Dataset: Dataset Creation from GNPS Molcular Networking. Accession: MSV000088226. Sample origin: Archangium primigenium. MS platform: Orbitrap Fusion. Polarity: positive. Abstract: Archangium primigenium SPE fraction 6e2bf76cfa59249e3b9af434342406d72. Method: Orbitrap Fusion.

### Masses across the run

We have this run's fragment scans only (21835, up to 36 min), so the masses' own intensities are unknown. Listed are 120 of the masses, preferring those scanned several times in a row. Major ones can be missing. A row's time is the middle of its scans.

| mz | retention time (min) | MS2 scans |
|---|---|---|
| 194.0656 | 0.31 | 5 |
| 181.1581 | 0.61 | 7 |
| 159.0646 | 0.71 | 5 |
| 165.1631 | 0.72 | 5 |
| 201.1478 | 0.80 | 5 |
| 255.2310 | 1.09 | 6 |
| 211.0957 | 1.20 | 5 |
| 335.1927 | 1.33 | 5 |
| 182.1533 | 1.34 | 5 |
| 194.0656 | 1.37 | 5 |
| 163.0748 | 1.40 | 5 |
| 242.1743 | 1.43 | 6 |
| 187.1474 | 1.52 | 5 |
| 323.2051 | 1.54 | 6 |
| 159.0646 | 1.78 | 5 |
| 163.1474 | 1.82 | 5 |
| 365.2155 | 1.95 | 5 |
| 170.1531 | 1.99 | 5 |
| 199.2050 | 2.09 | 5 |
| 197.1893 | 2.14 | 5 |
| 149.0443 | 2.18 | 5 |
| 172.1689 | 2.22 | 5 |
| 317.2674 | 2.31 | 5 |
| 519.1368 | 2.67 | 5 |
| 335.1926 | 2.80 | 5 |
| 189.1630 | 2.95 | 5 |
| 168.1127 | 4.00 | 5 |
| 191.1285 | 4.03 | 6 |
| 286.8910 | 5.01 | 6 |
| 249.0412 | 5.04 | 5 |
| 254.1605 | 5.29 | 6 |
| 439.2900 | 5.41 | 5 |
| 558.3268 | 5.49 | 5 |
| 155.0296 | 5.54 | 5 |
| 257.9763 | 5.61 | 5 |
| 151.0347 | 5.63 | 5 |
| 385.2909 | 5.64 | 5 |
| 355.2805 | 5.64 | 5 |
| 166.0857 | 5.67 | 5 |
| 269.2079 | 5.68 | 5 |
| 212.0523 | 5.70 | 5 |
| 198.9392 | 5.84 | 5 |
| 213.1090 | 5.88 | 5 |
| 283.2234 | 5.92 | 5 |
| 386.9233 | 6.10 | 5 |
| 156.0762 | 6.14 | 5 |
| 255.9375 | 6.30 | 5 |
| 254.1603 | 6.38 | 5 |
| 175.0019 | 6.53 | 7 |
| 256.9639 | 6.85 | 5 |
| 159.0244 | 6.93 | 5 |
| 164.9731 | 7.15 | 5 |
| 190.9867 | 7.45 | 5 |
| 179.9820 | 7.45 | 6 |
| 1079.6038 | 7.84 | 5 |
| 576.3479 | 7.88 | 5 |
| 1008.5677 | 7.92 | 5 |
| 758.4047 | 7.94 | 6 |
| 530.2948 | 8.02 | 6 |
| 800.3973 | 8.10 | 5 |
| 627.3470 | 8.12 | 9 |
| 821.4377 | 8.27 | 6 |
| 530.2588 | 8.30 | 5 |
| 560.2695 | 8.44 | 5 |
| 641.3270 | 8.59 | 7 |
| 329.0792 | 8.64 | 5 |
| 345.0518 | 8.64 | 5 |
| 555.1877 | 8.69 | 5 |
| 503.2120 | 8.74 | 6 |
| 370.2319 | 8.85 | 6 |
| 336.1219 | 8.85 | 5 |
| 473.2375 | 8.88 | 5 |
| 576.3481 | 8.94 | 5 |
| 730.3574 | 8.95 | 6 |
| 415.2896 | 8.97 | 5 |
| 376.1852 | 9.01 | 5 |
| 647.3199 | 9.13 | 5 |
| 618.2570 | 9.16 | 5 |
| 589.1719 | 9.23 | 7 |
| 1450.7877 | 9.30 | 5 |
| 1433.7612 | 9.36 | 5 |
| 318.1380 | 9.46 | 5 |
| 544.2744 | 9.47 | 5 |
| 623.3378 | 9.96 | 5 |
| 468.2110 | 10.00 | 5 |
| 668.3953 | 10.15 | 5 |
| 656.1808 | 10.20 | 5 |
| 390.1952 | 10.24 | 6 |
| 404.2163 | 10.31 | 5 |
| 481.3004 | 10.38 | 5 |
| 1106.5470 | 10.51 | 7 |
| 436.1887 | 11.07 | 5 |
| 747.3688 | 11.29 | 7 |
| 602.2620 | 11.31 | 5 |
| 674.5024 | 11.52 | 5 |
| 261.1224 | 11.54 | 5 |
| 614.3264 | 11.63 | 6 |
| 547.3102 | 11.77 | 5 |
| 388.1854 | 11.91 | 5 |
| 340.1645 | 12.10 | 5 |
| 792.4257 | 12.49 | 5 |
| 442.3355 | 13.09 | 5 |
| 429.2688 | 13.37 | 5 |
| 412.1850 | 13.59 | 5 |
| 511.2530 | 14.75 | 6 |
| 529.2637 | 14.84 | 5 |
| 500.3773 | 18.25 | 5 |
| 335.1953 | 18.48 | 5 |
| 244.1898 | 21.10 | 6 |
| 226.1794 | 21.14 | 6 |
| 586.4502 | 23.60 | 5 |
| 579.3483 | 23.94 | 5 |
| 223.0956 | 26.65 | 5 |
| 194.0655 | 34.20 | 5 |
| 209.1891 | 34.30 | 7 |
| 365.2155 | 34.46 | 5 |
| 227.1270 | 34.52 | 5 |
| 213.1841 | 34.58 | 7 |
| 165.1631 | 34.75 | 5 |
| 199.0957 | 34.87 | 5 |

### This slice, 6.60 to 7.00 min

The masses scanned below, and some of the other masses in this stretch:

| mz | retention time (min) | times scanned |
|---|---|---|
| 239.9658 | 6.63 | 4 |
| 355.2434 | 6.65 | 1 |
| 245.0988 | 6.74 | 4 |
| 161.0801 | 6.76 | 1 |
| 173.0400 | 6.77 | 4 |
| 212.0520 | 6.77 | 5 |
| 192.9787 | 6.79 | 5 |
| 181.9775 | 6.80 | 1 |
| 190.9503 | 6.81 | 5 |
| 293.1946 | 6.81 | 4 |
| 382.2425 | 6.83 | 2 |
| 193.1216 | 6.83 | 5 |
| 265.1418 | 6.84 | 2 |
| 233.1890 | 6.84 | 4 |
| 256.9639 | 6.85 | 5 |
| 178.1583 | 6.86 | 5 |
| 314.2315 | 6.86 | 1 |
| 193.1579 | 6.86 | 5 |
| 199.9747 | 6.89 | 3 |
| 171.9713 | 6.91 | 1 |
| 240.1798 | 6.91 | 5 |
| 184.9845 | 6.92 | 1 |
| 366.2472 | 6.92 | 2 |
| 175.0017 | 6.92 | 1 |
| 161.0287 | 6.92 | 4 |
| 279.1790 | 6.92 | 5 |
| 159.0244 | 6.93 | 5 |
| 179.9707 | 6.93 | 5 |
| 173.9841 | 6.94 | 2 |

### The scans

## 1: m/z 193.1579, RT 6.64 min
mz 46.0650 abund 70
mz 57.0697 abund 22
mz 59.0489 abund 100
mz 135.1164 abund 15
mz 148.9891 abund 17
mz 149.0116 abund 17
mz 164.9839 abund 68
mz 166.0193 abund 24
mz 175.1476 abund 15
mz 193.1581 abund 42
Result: Likely formula C13H20O ([M+H]+, ion C13H21O+).

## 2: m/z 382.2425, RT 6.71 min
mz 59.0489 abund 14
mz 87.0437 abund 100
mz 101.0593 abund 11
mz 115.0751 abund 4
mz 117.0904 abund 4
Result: Ion formula C17H36NO8+; adduct and structure open.
Assigned peaks:
  59.0489 C3H7O+
  87.0437 C4H7O2+
  101.0593 C5H9O2+

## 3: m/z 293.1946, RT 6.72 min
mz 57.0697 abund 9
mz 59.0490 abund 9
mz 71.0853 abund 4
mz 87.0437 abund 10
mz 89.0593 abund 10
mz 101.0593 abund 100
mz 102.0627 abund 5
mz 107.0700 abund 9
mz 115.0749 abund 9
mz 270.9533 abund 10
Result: Likely formula C14H28O6 ([M+H]+, ion C14H29O6+).
Assigned peaks:
  57.0697 C4H9+
  59.0490 C3H7O+
  71.0853 C5H11+
  87.0437 C4H7O2+
  89.0593 C4H9O2+
  101.0593 C5H9O2+
  107.0700 C4H11O3+
  115.0749 C6H11O2+

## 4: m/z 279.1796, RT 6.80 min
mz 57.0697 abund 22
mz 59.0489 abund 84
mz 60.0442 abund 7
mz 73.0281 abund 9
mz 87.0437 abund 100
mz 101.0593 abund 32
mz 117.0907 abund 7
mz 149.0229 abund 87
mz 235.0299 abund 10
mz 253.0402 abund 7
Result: Ion formula C13H27O6+; adduct and structure open.
Assigned peaks:
  57.0697 C4H9+
  59.0489 C3H7O+
  73.0281 C3H5O2+
  87.0437 C4H7O2+
  101.0593 C5H9O2+
  117.0907 C6H13O2+

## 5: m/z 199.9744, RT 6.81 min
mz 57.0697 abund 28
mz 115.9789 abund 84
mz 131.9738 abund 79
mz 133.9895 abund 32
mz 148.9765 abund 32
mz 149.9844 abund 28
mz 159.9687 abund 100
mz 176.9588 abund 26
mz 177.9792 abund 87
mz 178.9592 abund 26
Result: Likely inorganic or metal-containing ion.

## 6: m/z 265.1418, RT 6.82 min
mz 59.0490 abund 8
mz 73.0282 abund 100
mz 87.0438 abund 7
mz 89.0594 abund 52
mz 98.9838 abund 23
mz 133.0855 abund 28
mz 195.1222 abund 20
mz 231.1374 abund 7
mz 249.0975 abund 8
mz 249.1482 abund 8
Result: Ion formula C15H21O4+; adduct and structure open.
Assigned peaks:
  59.0490 C3H7O+
  73.0282 C3H5O2+
  87.0438 C4H7O2+

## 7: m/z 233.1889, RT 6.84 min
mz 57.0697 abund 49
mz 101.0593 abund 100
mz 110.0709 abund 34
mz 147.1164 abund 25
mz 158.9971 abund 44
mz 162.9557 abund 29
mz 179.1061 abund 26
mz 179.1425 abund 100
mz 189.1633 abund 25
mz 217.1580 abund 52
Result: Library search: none. Formula: undetermined. Low-mass fragments fit 147.1164 C11H15+, 57.0697 C4H9+.

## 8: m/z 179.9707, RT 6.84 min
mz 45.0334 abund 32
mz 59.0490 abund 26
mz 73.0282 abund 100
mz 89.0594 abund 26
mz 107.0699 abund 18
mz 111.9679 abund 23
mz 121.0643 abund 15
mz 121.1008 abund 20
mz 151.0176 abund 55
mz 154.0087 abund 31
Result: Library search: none. Formula: undetermined.

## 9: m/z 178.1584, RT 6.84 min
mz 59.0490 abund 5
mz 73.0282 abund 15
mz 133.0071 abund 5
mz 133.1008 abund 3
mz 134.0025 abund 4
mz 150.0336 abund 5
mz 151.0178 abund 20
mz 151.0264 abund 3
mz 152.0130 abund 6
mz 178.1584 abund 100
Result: Likely formula C12H19N ([M+H]+, ion C12H20N+).

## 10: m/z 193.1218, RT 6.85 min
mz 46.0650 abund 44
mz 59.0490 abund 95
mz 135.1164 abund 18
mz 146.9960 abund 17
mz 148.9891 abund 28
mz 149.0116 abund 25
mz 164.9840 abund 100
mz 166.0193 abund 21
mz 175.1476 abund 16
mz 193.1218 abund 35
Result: Likely formula C12H16O2 ([M+H]+, ion C12H17O2+). Some main peaks are unassigned, so the spectrum may be mixed.

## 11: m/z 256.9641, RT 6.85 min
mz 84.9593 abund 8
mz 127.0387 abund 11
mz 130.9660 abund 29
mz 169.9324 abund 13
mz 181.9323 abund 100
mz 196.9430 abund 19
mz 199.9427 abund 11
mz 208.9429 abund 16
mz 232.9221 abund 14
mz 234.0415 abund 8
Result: Likely inorganic or metal-containing ion.

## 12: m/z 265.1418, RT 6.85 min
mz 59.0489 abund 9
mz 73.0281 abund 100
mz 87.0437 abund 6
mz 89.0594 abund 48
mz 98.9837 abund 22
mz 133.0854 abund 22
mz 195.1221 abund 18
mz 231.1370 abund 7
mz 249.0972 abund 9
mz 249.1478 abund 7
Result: Ion formula C15H21O4+; adduct and structure open.
Assigned peaks:
  59.0489 C3H7O+
  73.0281 C3H5O2+
  87.0437 C4H7O2+

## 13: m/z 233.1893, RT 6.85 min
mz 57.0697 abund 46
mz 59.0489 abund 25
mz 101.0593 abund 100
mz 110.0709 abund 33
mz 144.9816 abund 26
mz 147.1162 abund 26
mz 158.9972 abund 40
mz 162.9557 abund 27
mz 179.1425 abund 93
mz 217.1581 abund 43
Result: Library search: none. Formula: undetermined. Low-mass fragments fit 147.1162 C11H15+, 59.0489 C3H7O+, 57.0697 C4H9+.

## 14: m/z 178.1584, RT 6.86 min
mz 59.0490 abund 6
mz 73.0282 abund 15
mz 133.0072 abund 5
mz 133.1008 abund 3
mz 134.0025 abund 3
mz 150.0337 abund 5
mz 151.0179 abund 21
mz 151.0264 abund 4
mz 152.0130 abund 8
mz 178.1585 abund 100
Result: Likely formula C12H19N ([M+H]+, ion C12H20N+).

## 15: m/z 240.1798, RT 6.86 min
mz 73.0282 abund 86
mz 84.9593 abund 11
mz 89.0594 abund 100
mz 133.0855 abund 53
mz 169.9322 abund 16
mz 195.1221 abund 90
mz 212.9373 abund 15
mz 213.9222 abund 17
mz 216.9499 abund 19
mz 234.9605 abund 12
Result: Likely formula C10H22O5 ([M+NH4]+, ion C10H26NO5+). Likely class: Organooxygen compounds. A better scan would help confirm this.
Chance of each structure for C10H22O5 [M+NH4]+:
  3,6,9,12-Tetraoxatetradecan-1-ol, CCOCCOCCOCCOCCO 41%
  something else 59%
Assigned peaks:
  73.0282 C3H5O2+
  89.0594 C4H9O2+
  195.1221 C8H19O5+

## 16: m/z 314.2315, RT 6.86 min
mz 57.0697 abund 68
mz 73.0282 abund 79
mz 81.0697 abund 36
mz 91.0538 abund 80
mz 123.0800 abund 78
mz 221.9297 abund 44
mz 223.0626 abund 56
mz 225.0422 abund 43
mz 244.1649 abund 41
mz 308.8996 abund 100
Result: Ion formula probably C17H32NO4+.
Assigned peaks:
  57.0697 C4H9+
  73.0282 C3H5O2+
  81.0697 C6H9+
  91.0538 C7H7+
  123.0800 C8H11O+

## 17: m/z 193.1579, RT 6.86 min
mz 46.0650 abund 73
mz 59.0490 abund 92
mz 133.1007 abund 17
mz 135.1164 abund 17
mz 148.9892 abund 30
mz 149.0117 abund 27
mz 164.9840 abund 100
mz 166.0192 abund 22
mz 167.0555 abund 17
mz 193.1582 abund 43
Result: Likely formula C13H20O ([M+H]+, ion C13H21O+). Some main peaks are unassigned, so the spectrum may be mixed.

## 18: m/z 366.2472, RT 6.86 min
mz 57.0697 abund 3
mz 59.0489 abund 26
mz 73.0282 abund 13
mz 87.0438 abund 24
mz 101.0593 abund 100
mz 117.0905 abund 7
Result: Likely formula C17H32O7 ([M+NH4]+, ion C17H36NO7+).
Assigned peaks:
  59.0489 C3H7O+
  73.0282 C3H5O2+
  87.0438 C4H7O2+
  101.0593 C5H9O2+
  117.0905 C6H13O2+

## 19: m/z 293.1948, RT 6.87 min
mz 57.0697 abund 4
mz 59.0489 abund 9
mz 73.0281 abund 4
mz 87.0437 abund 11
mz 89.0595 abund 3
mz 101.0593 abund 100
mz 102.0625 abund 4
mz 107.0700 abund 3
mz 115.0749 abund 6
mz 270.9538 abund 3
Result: Likely formula C14H28O6 ([M+H]+, ion C14H29O6+).
Assigned peaks:
  59.0489 C3H7O+
  87.0437 C4H7O2+
  101.0593 C5H9O2+
  115.0749 C6H11O2+

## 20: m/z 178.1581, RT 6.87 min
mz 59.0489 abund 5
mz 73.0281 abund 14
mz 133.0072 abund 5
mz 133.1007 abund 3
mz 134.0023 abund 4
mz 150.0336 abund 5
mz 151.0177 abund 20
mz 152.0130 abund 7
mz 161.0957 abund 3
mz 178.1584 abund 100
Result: Likely formula C12H19N ([M+H]+, ion C12H20N+).

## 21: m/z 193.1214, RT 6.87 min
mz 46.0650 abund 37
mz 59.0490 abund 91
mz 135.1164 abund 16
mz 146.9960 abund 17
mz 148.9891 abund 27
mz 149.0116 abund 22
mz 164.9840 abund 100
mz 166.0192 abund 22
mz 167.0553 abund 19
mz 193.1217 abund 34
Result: Likely formula C12H16O2 ([M+H]+, ion C12H17O2+). Some main peaks are unassigned, so the spectrum may be mixed.

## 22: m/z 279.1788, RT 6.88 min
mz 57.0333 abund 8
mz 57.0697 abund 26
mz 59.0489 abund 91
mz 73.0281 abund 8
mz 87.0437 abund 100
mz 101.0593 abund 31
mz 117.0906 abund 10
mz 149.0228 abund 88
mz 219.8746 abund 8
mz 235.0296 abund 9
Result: Ion formula C13H27O6+; adduct and structure open.
Assigned peaks:
  57.0333 C3H5O+
  57.0697 C4H9+
  59.0489 C3H7O+
  73.0281 C3H5O2+
  87.0437 C4H7O2+
  101.0593 C5H9O2+
  117.0906 C6H13O2+

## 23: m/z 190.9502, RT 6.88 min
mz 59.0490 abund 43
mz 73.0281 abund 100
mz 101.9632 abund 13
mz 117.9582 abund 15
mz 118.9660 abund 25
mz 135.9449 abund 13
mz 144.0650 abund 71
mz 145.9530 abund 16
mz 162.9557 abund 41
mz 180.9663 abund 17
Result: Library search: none. Formula: undetermined. Mass differences fit CO to 162.9557.

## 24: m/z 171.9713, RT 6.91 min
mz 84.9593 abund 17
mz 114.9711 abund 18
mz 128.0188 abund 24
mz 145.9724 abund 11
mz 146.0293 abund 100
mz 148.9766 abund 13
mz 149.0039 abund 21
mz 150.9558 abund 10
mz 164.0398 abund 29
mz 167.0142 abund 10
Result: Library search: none. Formula: undetermined.

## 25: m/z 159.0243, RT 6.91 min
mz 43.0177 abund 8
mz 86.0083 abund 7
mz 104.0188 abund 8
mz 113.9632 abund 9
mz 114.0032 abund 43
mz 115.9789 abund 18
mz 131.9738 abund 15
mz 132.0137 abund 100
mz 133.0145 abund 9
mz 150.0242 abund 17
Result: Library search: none. Formula: undetermined. Mass differences fit HCN to 132.0137, CH3NO to 114.0032. Low-mass fragments fit 43.0177 C2H3O+.

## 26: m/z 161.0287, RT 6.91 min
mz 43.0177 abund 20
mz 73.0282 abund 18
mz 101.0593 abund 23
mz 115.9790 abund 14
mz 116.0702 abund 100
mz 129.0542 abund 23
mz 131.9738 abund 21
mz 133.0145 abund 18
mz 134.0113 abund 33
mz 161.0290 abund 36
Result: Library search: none. Formula: undetermined.

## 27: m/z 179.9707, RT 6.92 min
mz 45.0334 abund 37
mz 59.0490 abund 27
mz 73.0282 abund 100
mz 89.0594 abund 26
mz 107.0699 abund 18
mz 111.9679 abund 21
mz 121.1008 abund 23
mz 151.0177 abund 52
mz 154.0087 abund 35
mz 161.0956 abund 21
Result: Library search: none. Formula: undetermined.

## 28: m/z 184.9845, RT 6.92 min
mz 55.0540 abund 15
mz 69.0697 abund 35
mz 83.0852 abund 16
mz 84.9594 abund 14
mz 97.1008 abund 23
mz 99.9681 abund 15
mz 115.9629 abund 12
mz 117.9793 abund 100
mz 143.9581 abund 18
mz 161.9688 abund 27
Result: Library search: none. Formula: undetermined.

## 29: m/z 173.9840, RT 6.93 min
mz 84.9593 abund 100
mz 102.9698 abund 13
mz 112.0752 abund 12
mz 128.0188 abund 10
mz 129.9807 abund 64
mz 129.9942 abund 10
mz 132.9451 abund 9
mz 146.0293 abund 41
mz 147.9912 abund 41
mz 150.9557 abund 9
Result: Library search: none. Formula: undetermined. Mass differences fit CO2 to 129.9942.

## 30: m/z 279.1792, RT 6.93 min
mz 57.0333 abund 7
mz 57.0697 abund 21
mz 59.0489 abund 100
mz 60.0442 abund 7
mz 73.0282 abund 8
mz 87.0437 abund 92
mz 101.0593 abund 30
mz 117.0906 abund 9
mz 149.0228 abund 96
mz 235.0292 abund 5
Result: Ion formula C13H27O6+; adduct and structure open.
Assigned peaks:
  57.0333 C3H5O+
  57.0697 C4H9+
  59.0489 C3H7O+
  73.0282 C3H5O2+
  87.0437 C4H7O2+
  101.0593 C5H9O2+
  117.0906 C6H13O2+

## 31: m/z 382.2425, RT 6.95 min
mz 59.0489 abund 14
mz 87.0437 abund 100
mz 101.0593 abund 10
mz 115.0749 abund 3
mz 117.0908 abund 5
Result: Ion formula C17H36NO8+; adduct and structure open.
Assigned peaks:
  59.0489 C3H7O+
  87.0437 C4H7O2+
  101.0593 C5H9O2+
  117.0908 C6H13O2+

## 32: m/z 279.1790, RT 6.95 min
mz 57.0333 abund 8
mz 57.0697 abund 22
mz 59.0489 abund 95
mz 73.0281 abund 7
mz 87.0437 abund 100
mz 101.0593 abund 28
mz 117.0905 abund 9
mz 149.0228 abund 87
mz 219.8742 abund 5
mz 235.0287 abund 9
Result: Ion formula C13H27O6+; adduct and structure open.
Assigned peaks:
  57.0333 C3H5O+
  57.0697 C4H9+
  59.0489 C3H7O+
  73.0281 C3H5O2+
  87.0437 C4H7O2+
  101.0593 C5H9O2+
  117.0905 C6H13O2+

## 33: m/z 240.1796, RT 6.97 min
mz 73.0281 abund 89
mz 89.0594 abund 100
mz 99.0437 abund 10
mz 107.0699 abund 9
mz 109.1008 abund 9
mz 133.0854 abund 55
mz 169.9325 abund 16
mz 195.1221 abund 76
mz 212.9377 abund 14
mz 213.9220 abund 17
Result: Likely formula C10H22O5 ([M+NH4]+, ion C10H26NO5+). Likely class: Organooxygen compounds. A better scan would help confirm this.
Chance of each structure for C10H22O5 [M+NH4]+:
  3,6,9,12-Tetraoxatetradecan-1-ol, CCOCCOCCOCCOCCO 41%
  something else 59%
Assigned peaks:
  73.0281 C3H5O2+
  89.0594 C4H9O2+
  99.0437 C5H7O2+
  107.0699 C4H11O3+
  109.1008 C8H13+
  195.1221 C8H19O5+

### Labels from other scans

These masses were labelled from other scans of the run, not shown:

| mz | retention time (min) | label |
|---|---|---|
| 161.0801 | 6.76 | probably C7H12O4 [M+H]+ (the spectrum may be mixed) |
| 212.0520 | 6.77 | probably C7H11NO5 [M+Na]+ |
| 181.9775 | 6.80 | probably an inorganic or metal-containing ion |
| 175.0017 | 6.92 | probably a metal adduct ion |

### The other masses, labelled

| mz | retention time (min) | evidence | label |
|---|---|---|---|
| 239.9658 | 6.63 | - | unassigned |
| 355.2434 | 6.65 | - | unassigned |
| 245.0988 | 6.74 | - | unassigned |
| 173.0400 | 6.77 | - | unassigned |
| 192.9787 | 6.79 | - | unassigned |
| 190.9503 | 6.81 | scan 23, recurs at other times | unassigned (perhaps background, or a peak's tail) |
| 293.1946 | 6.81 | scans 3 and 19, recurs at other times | probably C14H28O6 [M+H]+ (perhaps background, or a peak's tail) |
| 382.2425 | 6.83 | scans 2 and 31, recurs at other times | C17H36NO8+ (perhaps background, or a peak's tail) |
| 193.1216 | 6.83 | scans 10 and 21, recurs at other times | probably C12H16O2 [M+H]+ (the spectrum may be mixed) (perhaps background, or a peak's tail) |
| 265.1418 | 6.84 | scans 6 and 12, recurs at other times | C15H21O4+ (perhaps background, or a peak's tail) |
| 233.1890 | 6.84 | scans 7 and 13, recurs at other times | unassigned (perhaps background, or a peak's tail) |
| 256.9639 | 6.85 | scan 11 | probably an inorganic or metal-containing ion |
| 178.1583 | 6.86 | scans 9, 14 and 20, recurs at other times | probably C12H19N [M+H]+ (perhaps background, or a peak's tail) |
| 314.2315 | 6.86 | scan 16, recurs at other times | tentatively C17H32NO4+ (perhaps background, or a peak's tail) |
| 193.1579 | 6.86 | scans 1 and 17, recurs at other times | probably C13H20O [M+H]+ (perhaps background, or a peak's tail) |
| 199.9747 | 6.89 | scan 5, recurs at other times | probably an inorganic or metal-containing ion (perhaps background, or a peak's tail) |
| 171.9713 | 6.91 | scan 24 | unassigned |
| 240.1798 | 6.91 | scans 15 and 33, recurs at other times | probably C10H22O5 [M+NH4]+ (perhaps background, or a peak's tail) |
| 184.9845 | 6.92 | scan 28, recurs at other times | unassigned (perhaps background, or a peak's tail) |
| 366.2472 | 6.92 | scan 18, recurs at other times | probably C17H32O7 [M+NH4]+ (perhaps background, or a peak's tail) |
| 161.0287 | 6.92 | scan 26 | unassigned |
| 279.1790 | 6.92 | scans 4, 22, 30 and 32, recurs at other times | C13H27O6+ (perhaps background, or a peak's tail) |
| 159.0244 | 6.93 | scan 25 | unassigned |
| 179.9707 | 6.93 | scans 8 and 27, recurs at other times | unassigned (perhaps background, or a peak's tail) |
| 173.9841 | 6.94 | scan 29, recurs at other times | unassigned (perhaps background, or a peak's tail) |